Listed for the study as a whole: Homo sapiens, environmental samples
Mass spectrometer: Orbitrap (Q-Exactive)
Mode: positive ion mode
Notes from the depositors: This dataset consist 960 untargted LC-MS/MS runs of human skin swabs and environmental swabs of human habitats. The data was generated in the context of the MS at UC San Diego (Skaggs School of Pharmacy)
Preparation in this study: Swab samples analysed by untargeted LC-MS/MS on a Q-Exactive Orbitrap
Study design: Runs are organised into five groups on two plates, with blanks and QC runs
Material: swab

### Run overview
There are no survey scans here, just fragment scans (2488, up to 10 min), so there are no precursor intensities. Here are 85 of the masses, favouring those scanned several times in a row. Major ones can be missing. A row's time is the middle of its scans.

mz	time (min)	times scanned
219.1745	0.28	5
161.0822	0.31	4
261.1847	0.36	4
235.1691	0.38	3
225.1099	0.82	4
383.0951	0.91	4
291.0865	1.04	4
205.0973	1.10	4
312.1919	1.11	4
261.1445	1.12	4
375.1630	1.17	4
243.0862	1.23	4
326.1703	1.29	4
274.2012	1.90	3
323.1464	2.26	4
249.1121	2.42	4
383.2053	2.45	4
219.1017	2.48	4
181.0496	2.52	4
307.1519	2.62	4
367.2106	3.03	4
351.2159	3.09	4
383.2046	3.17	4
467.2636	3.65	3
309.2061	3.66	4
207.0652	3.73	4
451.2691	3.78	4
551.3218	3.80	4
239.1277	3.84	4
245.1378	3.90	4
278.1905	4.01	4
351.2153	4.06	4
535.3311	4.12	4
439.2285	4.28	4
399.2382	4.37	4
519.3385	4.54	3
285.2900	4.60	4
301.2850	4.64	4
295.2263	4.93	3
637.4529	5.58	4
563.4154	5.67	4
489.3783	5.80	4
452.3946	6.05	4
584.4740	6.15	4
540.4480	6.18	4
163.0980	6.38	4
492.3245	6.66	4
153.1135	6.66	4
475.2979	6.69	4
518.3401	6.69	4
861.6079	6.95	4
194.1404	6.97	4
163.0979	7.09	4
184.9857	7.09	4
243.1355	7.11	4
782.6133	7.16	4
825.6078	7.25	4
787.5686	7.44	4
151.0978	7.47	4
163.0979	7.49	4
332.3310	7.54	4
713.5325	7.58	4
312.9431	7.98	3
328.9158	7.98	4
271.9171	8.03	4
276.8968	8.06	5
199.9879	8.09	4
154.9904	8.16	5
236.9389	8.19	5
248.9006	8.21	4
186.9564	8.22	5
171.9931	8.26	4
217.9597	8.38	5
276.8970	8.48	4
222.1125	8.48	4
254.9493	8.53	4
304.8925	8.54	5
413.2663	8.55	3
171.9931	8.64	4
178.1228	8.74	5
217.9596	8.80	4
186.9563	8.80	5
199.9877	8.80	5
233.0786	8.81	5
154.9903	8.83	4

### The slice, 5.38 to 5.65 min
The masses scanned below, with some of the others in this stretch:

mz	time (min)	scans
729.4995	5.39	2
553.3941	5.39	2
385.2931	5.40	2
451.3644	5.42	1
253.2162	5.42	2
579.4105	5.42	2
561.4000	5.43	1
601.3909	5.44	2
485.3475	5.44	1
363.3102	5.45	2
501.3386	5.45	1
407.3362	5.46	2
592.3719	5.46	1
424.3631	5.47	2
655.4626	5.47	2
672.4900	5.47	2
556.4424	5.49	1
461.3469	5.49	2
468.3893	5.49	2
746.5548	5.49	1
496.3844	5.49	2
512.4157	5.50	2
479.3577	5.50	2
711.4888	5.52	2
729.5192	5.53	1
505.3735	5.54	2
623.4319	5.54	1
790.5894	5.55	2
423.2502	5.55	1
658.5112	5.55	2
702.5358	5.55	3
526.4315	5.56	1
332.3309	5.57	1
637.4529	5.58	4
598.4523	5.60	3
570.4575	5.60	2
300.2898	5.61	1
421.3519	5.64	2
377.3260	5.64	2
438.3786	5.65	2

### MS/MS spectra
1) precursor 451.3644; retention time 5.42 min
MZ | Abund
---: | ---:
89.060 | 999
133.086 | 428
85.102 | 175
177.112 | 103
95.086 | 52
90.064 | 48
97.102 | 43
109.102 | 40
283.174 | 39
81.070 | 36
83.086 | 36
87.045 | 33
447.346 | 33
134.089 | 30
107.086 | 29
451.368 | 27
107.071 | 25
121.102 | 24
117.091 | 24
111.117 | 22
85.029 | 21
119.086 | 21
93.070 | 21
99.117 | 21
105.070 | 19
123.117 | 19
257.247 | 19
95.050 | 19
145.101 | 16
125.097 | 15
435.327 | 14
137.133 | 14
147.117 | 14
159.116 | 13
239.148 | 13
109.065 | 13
[M+H]+ of C24H50O7; a weak lead is Hexaethylene glycol monododecyl ether, CCCCCCCCCCCCOCCOCCOCCOCCOCCOCCO or something close to it. Class: Organooxygen compounds.
Fragment ions:
  451.368 C24H51O7+ (precursor)
  109.102 C8H13+
  97.102 C7H13+
  95.086 C7H11+
  85.102 C6H13+

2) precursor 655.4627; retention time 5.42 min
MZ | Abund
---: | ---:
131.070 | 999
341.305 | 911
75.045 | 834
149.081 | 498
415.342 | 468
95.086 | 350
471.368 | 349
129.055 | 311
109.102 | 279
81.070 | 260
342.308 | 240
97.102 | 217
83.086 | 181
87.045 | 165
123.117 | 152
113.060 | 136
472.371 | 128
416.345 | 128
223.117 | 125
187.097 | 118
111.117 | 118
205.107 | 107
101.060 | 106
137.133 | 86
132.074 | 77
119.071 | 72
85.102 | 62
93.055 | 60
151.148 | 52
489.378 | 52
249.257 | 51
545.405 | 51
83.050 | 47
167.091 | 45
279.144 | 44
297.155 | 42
[M+H]+ of C33H66O12; a weak lead is CCCCCCCCCCCCCCCCCC(=O)OCC(O)COCC(O)COCC(O)COCC(O)COCC(O)CO or something close to it. Class: Glycerolipids.
Candidates for C33H66O12 [M+H]+, with the chance of each:
  0.32 CCCCCCCCCCCCCCCCCC(=O)OCC(O)COCC(O)COCC(O)COCC(O)COCC(O)CO
  0.03 CC(C)CCCCCCCCCCCCCCC(=O)OCC(O)COCC(O)COCC(O)COCC(O)COCC(O)CO (in silico)
  0.65 not listed
Fragment ions:
  545.405 C30H57O8+
  489.378 C27H53O7+ loss of C6H14O5
  415.342 C24H47O5+
  341.305 C21H41O3+
  297.155 C12H25O8+
  279.144 C12H23O7+
  249.257 C18H33+
  223.117 C9H19O6+
  205.107 C9H17O5+
  187.097 C9H15O4+
  167.091 C6H15O5+
  151.148 C11H19+
  149.081 C6H13O4+
  137.133 C10H17+
  131.070 C6H11O3+
  129.055 C6H9O3+
  123.117 C9H15+
  119.071 C5H11O3+
  113.060 C6H9O2+
  111.117 C8H15+
  109.102 C8H13+
  101.060 C5H9O2+
  97.102 C7H13+
  95.086 C7H11+
  93.055 C3H9O3+
  87.045 C4H7O2+
  85.102 C6H13+
  83.086 C6H11+
  83.050 C5H7O+
  81.070 C6H9+
  75.045 C3H7O2+

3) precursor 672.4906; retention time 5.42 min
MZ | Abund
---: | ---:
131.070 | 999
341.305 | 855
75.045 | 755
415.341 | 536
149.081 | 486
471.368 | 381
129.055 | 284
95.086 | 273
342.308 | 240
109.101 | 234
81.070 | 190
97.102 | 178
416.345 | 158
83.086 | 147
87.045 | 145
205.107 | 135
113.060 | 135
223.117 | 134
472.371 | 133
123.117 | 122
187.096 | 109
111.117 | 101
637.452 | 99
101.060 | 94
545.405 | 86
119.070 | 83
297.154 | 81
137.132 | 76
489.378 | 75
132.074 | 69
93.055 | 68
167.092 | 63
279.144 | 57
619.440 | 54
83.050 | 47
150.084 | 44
Appears at about the same time as scan 2, and the two masses fit one molecule, C33H66O12, as [M+H]+ there and [M+NH4]+ here. [M+NH4]+ of C33H66O12; a weak lead is CCCCCCCCCCCCCCCCCC(=O)OCC(O)COCC(O)COCC(O)COCC(O)COCC(O)CO or something close to it.
Candidates for C33H66O12 [M+NH4]+, with the chance of each:
  0.35 CCCCCCCCCCCCCCCCCC(=O)OCC(O)COCC(O)COCC(O)COCC(O)COCC(O)CO
  0.03 CC(C)CCCCCCCCCCCCCCC(=O)OCC(O)COCC(O)COCC(O)COCC(O)COCC(O)CO (in silico)
  0.62 not listed
Fragment ions:
  637.452 C33H65O11+ loss of H2O + NH3
  619.440 C33H63O10+ loss of 2 H2O + NH3
  545.405 C30H57O8+
  341.305 C21H41O3+
  297.154 C12H25O8+
  279.144 C12H23O7+
  223.117 C9H19O6+
  205.107 C9H17O5+
  187.096 C9H15O4+
  167.092 C6H15O5+
  149.081 C6H13O4+
  137.132 C10H17+
  131.070 C6H11O3+
  129.055 C6H9O3+
  123.117 C9H15+
  119.070 C5H11O3+
  113.060 C6H9O2+
  111.117 C8H15+
  109.101 C8H13+
  101.060 C5H9O2+
  97.102 C7H13+
  95.086 C7H11+
  93.055 C3H9O3+
  87.045 C4H7O2+
  83.086 C6H11+
  83.050 C5H7O+
  81.070 C6H9+
  75.045 C3H7O2+

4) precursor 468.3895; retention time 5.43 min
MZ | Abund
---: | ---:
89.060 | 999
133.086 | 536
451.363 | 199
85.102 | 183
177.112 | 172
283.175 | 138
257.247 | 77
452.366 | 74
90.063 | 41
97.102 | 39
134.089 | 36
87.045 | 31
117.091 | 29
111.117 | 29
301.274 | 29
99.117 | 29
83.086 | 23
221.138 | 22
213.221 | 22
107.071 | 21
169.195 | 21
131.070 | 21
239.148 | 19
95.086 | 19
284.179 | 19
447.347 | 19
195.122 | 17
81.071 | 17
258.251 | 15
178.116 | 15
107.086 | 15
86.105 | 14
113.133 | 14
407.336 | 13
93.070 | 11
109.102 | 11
Elutes with scan 1, and the two masses fit one molecule, C24H50O7, as [M+H]+ there and [M+NH4]+ here. That would make the ion C24H54NO7+.
Candidates for C24H50O7 [M+NH4]+, with the chance of each:
  0.38 Hexaethylene glycol monododecyl ether, CCCCCCCCCCCCOCCOCCOCCOCCOCCOCCO
  0.05 CCCCCCCCCCC(C)OCCOCCOCCOCCOCCOCCO (in silico)
  0.57 not listed
Fragment ions:
  451.363 C24H51O7+ loss of NH3
  283.175 C12H27O7+ loss of C12H27N
  257.247 C16H33O2+
  85.102 C6H13+

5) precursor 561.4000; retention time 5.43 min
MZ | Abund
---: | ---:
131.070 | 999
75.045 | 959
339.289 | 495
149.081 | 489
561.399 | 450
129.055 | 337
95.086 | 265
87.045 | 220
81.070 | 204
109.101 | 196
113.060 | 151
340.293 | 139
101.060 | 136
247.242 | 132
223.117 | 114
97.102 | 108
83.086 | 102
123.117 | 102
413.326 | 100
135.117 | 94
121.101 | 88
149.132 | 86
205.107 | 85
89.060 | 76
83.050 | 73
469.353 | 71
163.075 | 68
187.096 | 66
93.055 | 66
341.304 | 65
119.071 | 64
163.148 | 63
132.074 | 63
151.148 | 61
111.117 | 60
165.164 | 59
C30H57O9+; most likely C30H56O9 as [M+H]+. No structure assigned.
Fragment ions:
  561.399 C30H57O9+ (precursor)
  469.353 C27H49O6+ loss of C3H8O3
  413.326 C24H45O5+ loss of C6H12O4
  341.304 C21H41O3+
  339.289 C21H39O3+
  247.242 C18H31+
  223.117 C9H19O6+
  205.107 C9H17O5+
  187.096 C9H15O4+
  165.164 C12H21+
  163.148 C12H19+
  163.075 C10H11O2+
  151.148 C11H19+
  149.132 C11H17+
  149.081 C6H13O4+
  135.117 C10H15+
  131.070 C6H11O3+
  129.055 C6H9O3+
  123.117 C9H15+
  121.101 C9H13+
  119.071 C5H11O3+
  113.060 C6H9O2+
  111.117 C8H15+
  109.101 C8H13+
  101.060 C5H9O2+
  97.102 C7H13+
  95.086 C7H11+
  93.055 C3H9O3+
  89.060 C4H9O2+
  87.045 C4H7O2+
  83.086 C6H11+
  83.050 C5H7O+
  81.070 C6H9+
  75.045 C3H7O2+

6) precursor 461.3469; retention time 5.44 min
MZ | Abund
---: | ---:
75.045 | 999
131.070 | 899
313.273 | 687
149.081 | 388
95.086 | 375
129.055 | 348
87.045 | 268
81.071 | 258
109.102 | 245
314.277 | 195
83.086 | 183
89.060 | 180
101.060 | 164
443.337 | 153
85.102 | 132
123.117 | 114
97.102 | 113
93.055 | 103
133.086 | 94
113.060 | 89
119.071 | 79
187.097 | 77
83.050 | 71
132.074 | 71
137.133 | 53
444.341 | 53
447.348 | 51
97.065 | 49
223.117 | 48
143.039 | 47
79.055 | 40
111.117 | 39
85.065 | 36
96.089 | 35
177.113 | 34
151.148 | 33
Ion formula C25H49O7+; adduct and structure open.
Fragment ions:
  443.337 C25H47O6+ loss of H2O
  313.273 C19H37O3+ loss of C6H12O4
  223.117 C9H19O6+
  187.097 C9H15O4+
  149.081 C6H13O4+
  137.133 C10H17+
  131.070 C6H11O3+
  129.055 C6H9O3+
  123.117 C9H15+
  119.071 C5H11O3+
  113.060 C6H9O2+
  109.102 C8H13+
  101.060 C5H9O2+
  97.102 C7H13+
  97.065 C6H9O+
  95.086 C7H11+
  93.055 C3H9O3+
  87.045 C4H7O2+
  85.102 C6H13+
  83.086 C6H11+
  83.050 C5H7O+
  81.071 C6H9+
  75.045 C3H7O2+

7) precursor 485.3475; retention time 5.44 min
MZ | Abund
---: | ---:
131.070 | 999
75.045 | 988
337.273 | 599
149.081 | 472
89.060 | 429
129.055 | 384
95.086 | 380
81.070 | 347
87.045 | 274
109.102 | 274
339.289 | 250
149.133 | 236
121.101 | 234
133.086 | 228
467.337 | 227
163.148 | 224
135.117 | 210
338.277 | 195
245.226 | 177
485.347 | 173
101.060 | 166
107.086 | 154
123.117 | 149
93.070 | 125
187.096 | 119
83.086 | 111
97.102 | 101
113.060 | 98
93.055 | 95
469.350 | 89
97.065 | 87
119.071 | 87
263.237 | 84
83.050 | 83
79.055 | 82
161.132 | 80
C27H49O7+; most likely C27H48O7 as [M+H]+. No structure assigned.
Fragment ions:
  485.347 C27H49O7+ (precursor)
  467.337 C27H47O6+ loss of H2O
  339.289 C21H39O3+ loss of C6H10O4
  337.273 C21H37O3+ loss of C6H12O4
  263.237 C18H31O+
  245.226 C18H29+
  187.096 C9H15O4+
  163.148 C12H19+
  161.132 C12H17+
  149.133 C11H17+
  149.081 C6H13O4+
  135.117 C10H15+
  131.070 C6H11O3+
  129.055 C6H9O3+
  123.117 C9H15+
  121.101 C9H13+
  119.071 C5H11O3+
  113.060 C6H9O2+
  109.102 C8H13+
  107.086 C8H11+
  101.060 C5H9O2+
  97.102 C7H13+
  97.065 C6H9O+
  95.086 C7H11+
  93.070 C7H9+
  93.055 C3H9O3+
  87.045 C4H7O2+
  83.086 C6H11+
  83.050 C5H7O+
  81.070 C6H9+
  79.055 C6H7+
  75.045 C3H7O2+

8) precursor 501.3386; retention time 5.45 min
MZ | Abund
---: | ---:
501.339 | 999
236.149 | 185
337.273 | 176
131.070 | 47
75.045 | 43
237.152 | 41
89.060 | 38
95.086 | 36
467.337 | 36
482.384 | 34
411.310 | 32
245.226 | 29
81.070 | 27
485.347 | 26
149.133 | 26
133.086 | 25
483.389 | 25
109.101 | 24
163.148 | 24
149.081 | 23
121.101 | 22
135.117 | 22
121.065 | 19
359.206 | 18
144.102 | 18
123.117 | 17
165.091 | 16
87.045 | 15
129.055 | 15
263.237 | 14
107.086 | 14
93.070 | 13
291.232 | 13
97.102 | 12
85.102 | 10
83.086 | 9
Ion formula C25H50NaO8+; adduct and structure open. Another ion of the same compound would help confirm this.

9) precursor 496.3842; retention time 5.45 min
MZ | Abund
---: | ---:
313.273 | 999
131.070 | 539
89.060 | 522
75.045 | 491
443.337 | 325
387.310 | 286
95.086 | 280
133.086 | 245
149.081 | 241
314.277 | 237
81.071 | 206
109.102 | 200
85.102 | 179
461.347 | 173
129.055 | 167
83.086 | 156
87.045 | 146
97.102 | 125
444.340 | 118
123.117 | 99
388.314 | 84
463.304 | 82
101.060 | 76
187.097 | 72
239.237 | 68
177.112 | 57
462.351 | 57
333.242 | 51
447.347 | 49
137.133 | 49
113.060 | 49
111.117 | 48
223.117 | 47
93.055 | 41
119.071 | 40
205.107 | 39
Ion formula C25H54NO8+; adduct and structure open. Another ion of the same compound would help confirm this.
Fragment ions:
  461.347 C25H49O7+ loss of H2O + NH3
  443.337 C25H47O6+ loss of 2 H2O + NH3
  387.310 C22H43O5+
  239.237 C16H31O+
  223.117 C9H19O6+
  187.097 C9H15O4+
  177.112 C8H17O4+
  149.081 C6H13O4+
  137.133 C10H17+
  133.086 C6H13O3+
  131.070 C6H11O3+
  129.055 C6H9O3+
  123.117 C9H15+
  119.071 C5H11O3+
  113.060 C6H9O2+
  111.117 C8H15+
  109.102 C8H13+
  101.060 C5H9O2+
  97.102 C7H13+
  95.086 C7H11+
  93.055 C3H9O3+
  89.060 C4H9O2+
  87.045 C4H7O2+
  85.102 C6H13+
  83.086 C6H11+
  81.071 C6H9+
  75.045 C3H7O2+

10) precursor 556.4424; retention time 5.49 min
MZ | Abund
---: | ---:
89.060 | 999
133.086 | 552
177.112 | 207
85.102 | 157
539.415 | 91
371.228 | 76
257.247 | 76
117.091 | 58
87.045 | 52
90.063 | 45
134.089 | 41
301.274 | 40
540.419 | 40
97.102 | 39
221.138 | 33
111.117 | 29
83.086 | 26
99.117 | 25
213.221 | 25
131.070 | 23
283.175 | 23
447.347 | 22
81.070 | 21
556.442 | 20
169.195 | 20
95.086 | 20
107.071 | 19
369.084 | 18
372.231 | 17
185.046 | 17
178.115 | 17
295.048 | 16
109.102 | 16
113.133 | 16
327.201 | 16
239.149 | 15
[M+NH4]+ of C28H58O9; a weak lead is Octaethylene glycol monododecyl ether, CCCCCCCCCCCCOCCOCCOCCOCCOCCOCCOCCOCCO or something close to it. Class: Organooxygen compounds.
Fragment ions:
  556.442 C28H62NO9+ (precursor)
  539.415 C28H59O9+ loss of NH3
  371.228 C16H35O9+ loss of C12H27N
  301.274 C18H37O3+
  257.247 C16H33O2+
  177.112 C8H17O4+
  133.086 C6H13O3+
  117.091 C6H13O2+
  89.060 C4H9O2+
  87.045 C4H7O2+
  85.102 C6H13+

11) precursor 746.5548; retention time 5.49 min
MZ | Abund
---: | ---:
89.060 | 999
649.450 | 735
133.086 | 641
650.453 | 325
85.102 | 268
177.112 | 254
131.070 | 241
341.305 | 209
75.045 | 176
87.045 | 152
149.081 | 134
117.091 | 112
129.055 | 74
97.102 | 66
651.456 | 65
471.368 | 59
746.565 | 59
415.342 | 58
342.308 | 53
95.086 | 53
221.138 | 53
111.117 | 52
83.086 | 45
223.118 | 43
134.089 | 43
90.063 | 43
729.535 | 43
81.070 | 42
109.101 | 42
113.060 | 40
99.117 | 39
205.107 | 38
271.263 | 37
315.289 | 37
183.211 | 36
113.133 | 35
By mass alone: 133.086 C6H13O3+, 131.070 C6H11O3+, 129.055 C6H9O3+, 117.091 C6H13O2+, 111.117 C8H15+, 97.102 C7H13+, 95.086 C7H11+, 89.060 C4H9O2+, 87.045 C4H7O2+, 85.102 C6H13+, 75.045 C3H7O2+. No formula scored well. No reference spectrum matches.

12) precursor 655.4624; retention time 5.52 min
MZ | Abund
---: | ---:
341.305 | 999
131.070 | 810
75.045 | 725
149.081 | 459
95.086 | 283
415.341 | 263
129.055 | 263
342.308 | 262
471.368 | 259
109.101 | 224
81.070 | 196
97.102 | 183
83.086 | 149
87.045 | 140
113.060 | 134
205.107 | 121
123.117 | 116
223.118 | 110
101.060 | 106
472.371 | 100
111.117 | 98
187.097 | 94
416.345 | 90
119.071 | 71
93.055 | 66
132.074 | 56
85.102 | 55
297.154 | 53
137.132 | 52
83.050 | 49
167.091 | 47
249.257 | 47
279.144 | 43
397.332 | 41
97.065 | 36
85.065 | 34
[M+H]+ of C33H66O12; a weak lead is CCCCCCCCCCCCCCCCCC(=O)OCC(O)COCC(O)COCC(O)COCC(O)COCC(O)CO or something close to it.
Candidates for C33H66O12 [M+H]+, with the chance of each:
  0.32 CCCCCCCCCCCCCCCCCC(=O)OCC(O)COCC(O)COCC(O)COCC(O)COCC(O)CO
  0.03 CC(C)CCCCCCCCCCCCCCC(=O)OCC(O)COCC(O)COCC(O)COCC(O)COCC(O)CO (in silico)
  0.65 not listed
Fragment ions:
  415.341 C24H47O5+
  341.305 C21H41O3+
  297.154 C12H25O8+
  279.144 C12H23O7+
  249.257 C18H33+
  223.118 C9H19O6+
  205.107 C9H17O5+
  187.097 C9H15O4+
  167.091 C6H15O5+
  149.081 C6H13O4+
  137.132 C10H17+
  131.070 C6H11O3+
  129.055 C6H9O3+
  123.117 C9H15+
  119.071 C5H11O3+
  113.060 C6H9O2+
  111.117 C8H15+
  109.101 C8H13+
  101.060 C5H9O2+
  97.102 C7H13+
  95.086 C7H11+
  93.055 C3H9O3+
  87.045 C4H7O2+
  85.102 C6H13+
  83.086 C6H11+
  83.050 C5H7O+
  81.070 C6H9+
  75.045 C3H7O2+

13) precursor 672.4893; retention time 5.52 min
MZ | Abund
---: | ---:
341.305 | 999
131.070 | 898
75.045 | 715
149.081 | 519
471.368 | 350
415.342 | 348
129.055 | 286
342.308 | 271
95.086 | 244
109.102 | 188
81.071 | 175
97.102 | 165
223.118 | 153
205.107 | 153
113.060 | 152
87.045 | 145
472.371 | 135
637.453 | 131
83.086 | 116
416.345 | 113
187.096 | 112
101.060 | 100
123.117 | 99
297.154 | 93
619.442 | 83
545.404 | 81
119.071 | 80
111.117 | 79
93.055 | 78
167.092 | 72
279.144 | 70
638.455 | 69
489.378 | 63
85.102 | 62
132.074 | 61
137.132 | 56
Appears at about the same time as scan 2, and together they fit one molecule, C33H66O12, as [M+H]+ there and [M+NH4]+ here. [M+NH4]+ of C33H66O12; a weak lead is CCCCCCCCCCCCCCCCCC(=O)OCC(O)COCC(O)COCC(O)COCC(O)COCC(O)CO or something close to it.
Candidates for C33H66O12 [M+NH4]+, with the chance of each:
  0.35 CCCCCCCCCCCCCCCCCC(=O)OCC(O)COCC(O)COCC(O)COCC(O)COCC(O)CO
  0.03 CC(C)CCCCCCCCCCCCCCC(=O)OCC(O)COCC(O)COCC(O)COCC(O)COCC(O)CO (in silico)
  0.62 not listed
Fragment ions:
  637.453 C33H65O11+ loss of H2O + NH3
  619.442 C33H63O10+ loss of 2 H2O + NH3
  545.404 C30H57O8+
  341.305 C21H41O3+
  297.154 C12H25O8+
  279.144 C12H23O7+
  223.118 C9H19O6+
  205.107 C9H17O5+
  187.096 C9H15O4+
  167.092 C6H15O5+
  149.081 C6H13O4+
  137.132 C10H17+
  131.070 C6H11O3+
  129.055 C6H9O3+
  123.117 C9H15+
  119.071 C5H11O3+
  113.060 C6H9O2+
  111.117 C8H15+
  109.102 C8H13+
  101.060 C5H9O2+
  97.102 C7H13+
  95.086 C7H11+
  93.055 C3H9O3+
  87.045 C4H7O2+
  85.102 C6H13+
  83.086 C6H11+
  81.071 C6H9+
  75.045 C3H7O2+

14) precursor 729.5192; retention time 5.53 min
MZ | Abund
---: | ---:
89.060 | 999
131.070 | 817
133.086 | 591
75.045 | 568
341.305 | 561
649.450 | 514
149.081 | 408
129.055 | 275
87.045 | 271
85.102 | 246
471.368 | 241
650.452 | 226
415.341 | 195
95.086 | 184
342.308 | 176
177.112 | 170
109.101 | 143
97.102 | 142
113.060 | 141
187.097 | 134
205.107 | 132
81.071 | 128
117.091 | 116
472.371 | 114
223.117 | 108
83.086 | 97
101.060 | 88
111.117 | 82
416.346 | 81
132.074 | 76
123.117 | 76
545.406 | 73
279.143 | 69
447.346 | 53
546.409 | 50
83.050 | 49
By mass alone: 133.086 C6H13O3+, 131.070 C6H11O3+, 129.055 C6H9O3+, 123.117 C9H15+, 117.091 C6H13O2+, 113.060 C6H9O2+, 111.117 C8H15+, 109.101 C8H13+, 101.060 C5H9O2+, 97.102 C7H13+, 95.086 C7H11+, 89.060 C4H9O2+, 87.045 C4H7O2+, 85.102 C6H13+, 83.086 C6H11+, 81.071 C6H9+, 75.045 C3H7O2+. Tentative formulas, best first: C39H74N2O8P+ 0.19. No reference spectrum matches.

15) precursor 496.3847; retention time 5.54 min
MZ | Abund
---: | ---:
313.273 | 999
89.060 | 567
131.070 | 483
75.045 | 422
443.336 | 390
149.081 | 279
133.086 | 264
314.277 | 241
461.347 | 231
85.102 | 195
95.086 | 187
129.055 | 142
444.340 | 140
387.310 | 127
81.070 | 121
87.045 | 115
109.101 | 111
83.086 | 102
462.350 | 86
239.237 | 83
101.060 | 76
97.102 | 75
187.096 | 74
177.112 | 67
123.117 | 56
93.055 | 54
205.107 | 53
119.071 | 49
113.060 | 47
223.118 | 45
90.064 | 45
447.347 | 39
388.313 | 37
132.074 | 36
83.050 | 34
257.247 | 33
C25H54NO8+; most likely C25H50O8 as [M+NH4]+. No structure assigned. This scan alone may not settle the call.
Candidates for C25H50O8 [M+NH4]+, with the chance of each:
  0.11 CCCCCCCCCCCCCOCCOCCOCCOCCOCCOCC(=O)O
  0.04 CCCCCCCCCCCCCOC(=O)COCCOCCOCCOCCOCCO (in silico)
  0.85 not listed
Fragment ions:
  461.347 C25H49O7+ loss of H2O + NH3
  443.336 C25H47O6+ loss of 2 H2O + NH3
  387.310 C22H43O5+
  239.237 C16H31O+
  223.118 C9H19O6+
  205.107 C9H17O5+
  187.096 C9H15O4+
  177.112 C8H17O4+
  149.081 C6H13O4+
  133.086 C6H13O3+
  131.070 C6H11O3+
  129.055 C6H9O3+
  123.117 C9H15+
  119.071 C5H11O3+
  113.060 C6H9O2+
  109.101 C8H13+
  101.060 C5H9O2+
  97.102 C7H13+
  95.086 C7H11+
  93.055 C3H9O3+
  89.060 C4H9O2+
  87.045 C4H7O2+
  85.102 C6H13+
  83.086 C6H11+
  81.070 C6H9+
  75.045 C3H7O2+

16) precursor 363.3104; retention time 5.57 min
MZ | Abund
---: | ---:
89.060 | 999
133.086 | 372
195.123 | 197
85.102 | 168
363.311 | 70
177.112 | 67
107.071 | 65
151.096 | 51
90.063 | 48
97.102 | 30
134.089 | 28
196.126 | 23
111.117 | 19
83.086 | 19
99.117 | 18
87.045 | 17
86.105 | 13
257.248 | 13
[M+H]+ of C20H42O5; a weak lead is 3,6,9,12-Tetraoxatetracosan-1-ol, CCCCCCCCCCCCOCCOCCOCCOCCO or something close to it.
Candidates for C20H42O5 [M+H]+, with the chance of each:
  0.30 3,6,9,12-Tetraoxatetracosan-1-ol, CCCCCCCCCCCCOCCOCCOCCOCCO
  0.03 2-[2-[2-[2-(3-methylundecoxy)ethoxy]ethoxy]ethoxy]ethanol, CCCCCCCCC(C)CCOCCOCCOCCOCCO
  0.67 not listed
Fragment ions:
  363.311 C20H43O5+ (precursor)
  195.123 C8H19O5+ loss of C12H24
  151.096 C6H15O4+
  107.071 C4H11O3+
  85.102 C6H13+

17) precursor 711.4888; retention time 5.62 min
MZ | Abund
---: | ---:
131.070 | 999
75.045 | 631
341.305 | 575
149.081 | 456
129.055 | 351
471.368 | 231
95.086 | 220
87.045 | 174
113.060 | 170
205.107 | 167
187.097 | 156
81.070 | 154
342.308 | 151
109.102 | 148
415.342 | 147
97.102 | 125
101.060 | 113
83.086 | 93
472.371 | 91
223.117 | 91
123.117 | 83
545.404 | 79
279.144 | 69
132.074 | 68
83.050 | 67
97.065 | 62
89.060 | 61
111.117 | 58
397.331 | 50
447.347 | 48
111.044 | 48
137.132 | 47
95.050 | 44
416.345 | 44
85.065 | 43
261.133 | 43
Tentative formulas, best first: C36H71O13+ 0.60. If right, neutral C36H70O13, [M+H]+. Assuming C36H71O13+: assigned product ions: 545.404 C30H57O8+, 471.368 C27H51O6+, 415.342 C24H47O5+, 397.331 C24H45O4+, 341.305 C21H41O3+, 279.144 C12H23O7+, 261.133 C12H21O6+, 223.117 C9H19O6+, 205.107 C9H17O5+, 187.097 C9H15O4+, 149.081 C6H13O4+, 137.132 C10H17+, 131.070 C6H11O3+, 129.055 C6H9O3+, 123.117 C9H15+, 113.060 C6H9O2+, 111.117 C8H15+, 111.044 C6H7O2+, 109.102 C8H13+, 101.060 C5H9O2+, 97.102 C7H13+, 97.065 C6H9O+, 95.086 C7H11+, 95.050 C6H7O+, 89.060 C4H9O2+, 87.045 C4H7O2+, 85.065 C5H9O+, 83.086 C6H11+, 83.050 C5H7O+, 81.070 C6H9+, 75.045 C3H7O2+. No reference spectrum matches.

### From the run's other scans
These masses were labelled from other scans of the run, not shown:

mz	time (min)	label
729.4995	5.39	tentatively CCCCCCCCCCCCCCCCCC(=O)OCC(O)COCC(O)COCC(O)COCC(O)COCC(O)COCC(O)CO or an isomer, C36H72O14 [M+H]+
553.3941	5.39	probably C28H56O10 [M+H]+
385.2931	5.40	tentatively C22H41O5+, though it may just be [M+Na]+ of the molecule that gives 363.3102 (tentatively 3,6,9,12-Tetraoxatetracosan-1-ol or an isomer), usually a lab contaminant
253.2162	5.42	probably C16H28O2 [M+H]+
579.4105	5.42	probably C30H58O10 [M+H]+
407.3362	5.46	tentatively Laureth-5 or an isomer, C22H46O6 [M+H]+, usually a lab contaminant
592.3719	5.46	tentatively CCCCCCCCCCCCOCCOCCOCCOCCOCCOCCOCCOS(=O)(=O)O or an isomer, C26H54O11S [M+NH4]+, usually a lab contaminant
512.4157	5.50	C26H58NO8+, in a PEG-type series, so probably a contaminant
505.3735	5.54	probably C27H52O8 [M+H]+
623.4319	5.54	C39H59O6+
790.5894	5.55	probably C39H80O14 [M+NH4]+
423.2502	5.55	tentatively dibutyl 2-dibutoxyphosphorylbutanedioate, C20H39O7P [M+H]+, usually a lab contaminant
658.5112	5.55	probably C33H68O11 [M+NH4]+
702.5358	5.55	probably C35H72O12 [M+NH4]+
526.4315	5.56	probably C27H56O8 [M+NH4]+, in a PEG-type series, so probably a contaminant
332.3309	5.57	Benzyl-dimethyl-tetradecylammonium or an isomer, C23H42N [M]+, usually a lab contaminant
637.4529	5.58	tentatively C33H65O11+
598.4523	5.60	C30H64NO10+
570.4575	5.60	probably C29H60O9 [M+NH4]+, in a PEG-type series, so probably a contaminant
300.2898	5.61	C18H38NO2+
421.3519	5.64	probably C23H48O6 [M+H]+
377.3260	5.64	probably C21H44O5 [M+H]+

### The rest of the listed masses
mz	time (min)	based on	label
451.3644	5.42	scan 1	tentatively Hexaethylene glycol monododecyl ether or an isomer, C24H50O7 [M+H]+, usually a lab contaminant
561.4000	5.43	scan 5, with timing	probably C30H56O9 [M+H]+, though it may just be [M+Na]+ of the molecule that gives 556.4424 (tentatively Octaethylene glycol monododecyl ether or an isomer), usually a lab contaminant
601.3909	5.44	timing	probably [M+Na]+ of the molecule that gives 579.4105 (C30H58O10)
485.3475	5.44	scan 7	probably C27H48O7 [M+H]+
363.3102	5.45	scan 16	tentatively 3,6,9,12-Tetraoxatetracosan-1-ol or an isomer, C20H42O5 [M+H]+, usually a lab contaminant
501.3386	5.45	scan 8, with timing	probably [M+Na]+ of the molecule that gives 496.3844 (C25H50O8)
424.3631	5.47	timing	probably [M+NH4]+ of the molecule that gives 407.3362 (tentatively Laureth-5 or an isomer), usually a lab contaminant
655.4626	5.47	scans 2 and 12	tentatively CCCCCCCCCCCCCCCCCC(=O)OCC(O)COCC(O)COCC(O)COCC(O)COCC(O)CO or an isomer, C33H66O12 [M+H]+, usually a lab contaminant
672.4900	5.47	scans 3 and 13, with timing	probably [M+NH4]+ of the molecule that gives 655.4626 (C33H66O12), usually a lab contaminant
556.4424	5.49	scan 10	tentatively Octaethylene glycol monododecyl ether or an isomer, C28H58O9 [M+NH4]+, usually a lab contaminant
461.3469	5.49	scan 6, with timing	probably [M+H-H2O]+ of the molecule that gives 496.3844 (C25H50O8)
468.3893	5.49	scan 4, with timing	probably [M+NH4]+ of the molecule that gives 451.3644 (tentatively Hexaethylene glycol monododecyl ether or an isomer), usually a lab contaminant
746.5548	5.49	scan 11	unknown
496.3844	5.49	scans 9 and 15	probably C25H50O8 [M+NH4]+
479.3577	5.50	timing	probably [M+H]+ of the molecule that gives 496.3844 (C25H50O8)
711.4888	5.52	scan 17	unknown
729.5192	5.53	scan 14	unknown
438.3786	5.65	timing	probably [M+NH4]+ of the molecule that gives 421.3519 (C23H48O6)

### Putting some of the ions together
- At 5.42 min, 2 masses probably come from one molecule, tentatively Hexaethylene glycol monododecyl ether or an isomer (C24H50O7), usually a lab contaminant: 451.3644 [M+H]+ and 468.3893 [M+NH4]+.
- At 5.42 min, 2 masses probably come from one molecule, C30H58O10: 579.4105 [M+H]+ and 601.3909 [M+Na]+.
- At 5.46 min, 2 masses probably come from one molecule, tentatively Laureth-5 or an isomer (C22H46O6), usually a lab contaminant: 407.3362 [M+H]+ and 424.3631 [M+NH4]+.
- At 5.47 min, 2 masses probably come from one molecule, tentatively CCCCCCCCCCCCCCCCCC(=O)OCC(O)COCC(O)COCC(O)COCC(O)COCC(O)CO or an isomer (C33H66O12), usually a lab contaminant: 655.4626 [M+H]+ and 672.4900 [M+NH4]+.
- At 5.49 min, 4 masses probably come from one molecule, C25H50O8: 496.3844 [M+NH4]+, 479.3577 [M+H]+, 501.3386 [M+Na]+ and 461.3469 [M+H-H2O]+.
- At 5.64 min, 2 masses probably come from one molecule, C23H48O6: 421.3519 [M+H]+ and 438.3786 [M+NH4]+.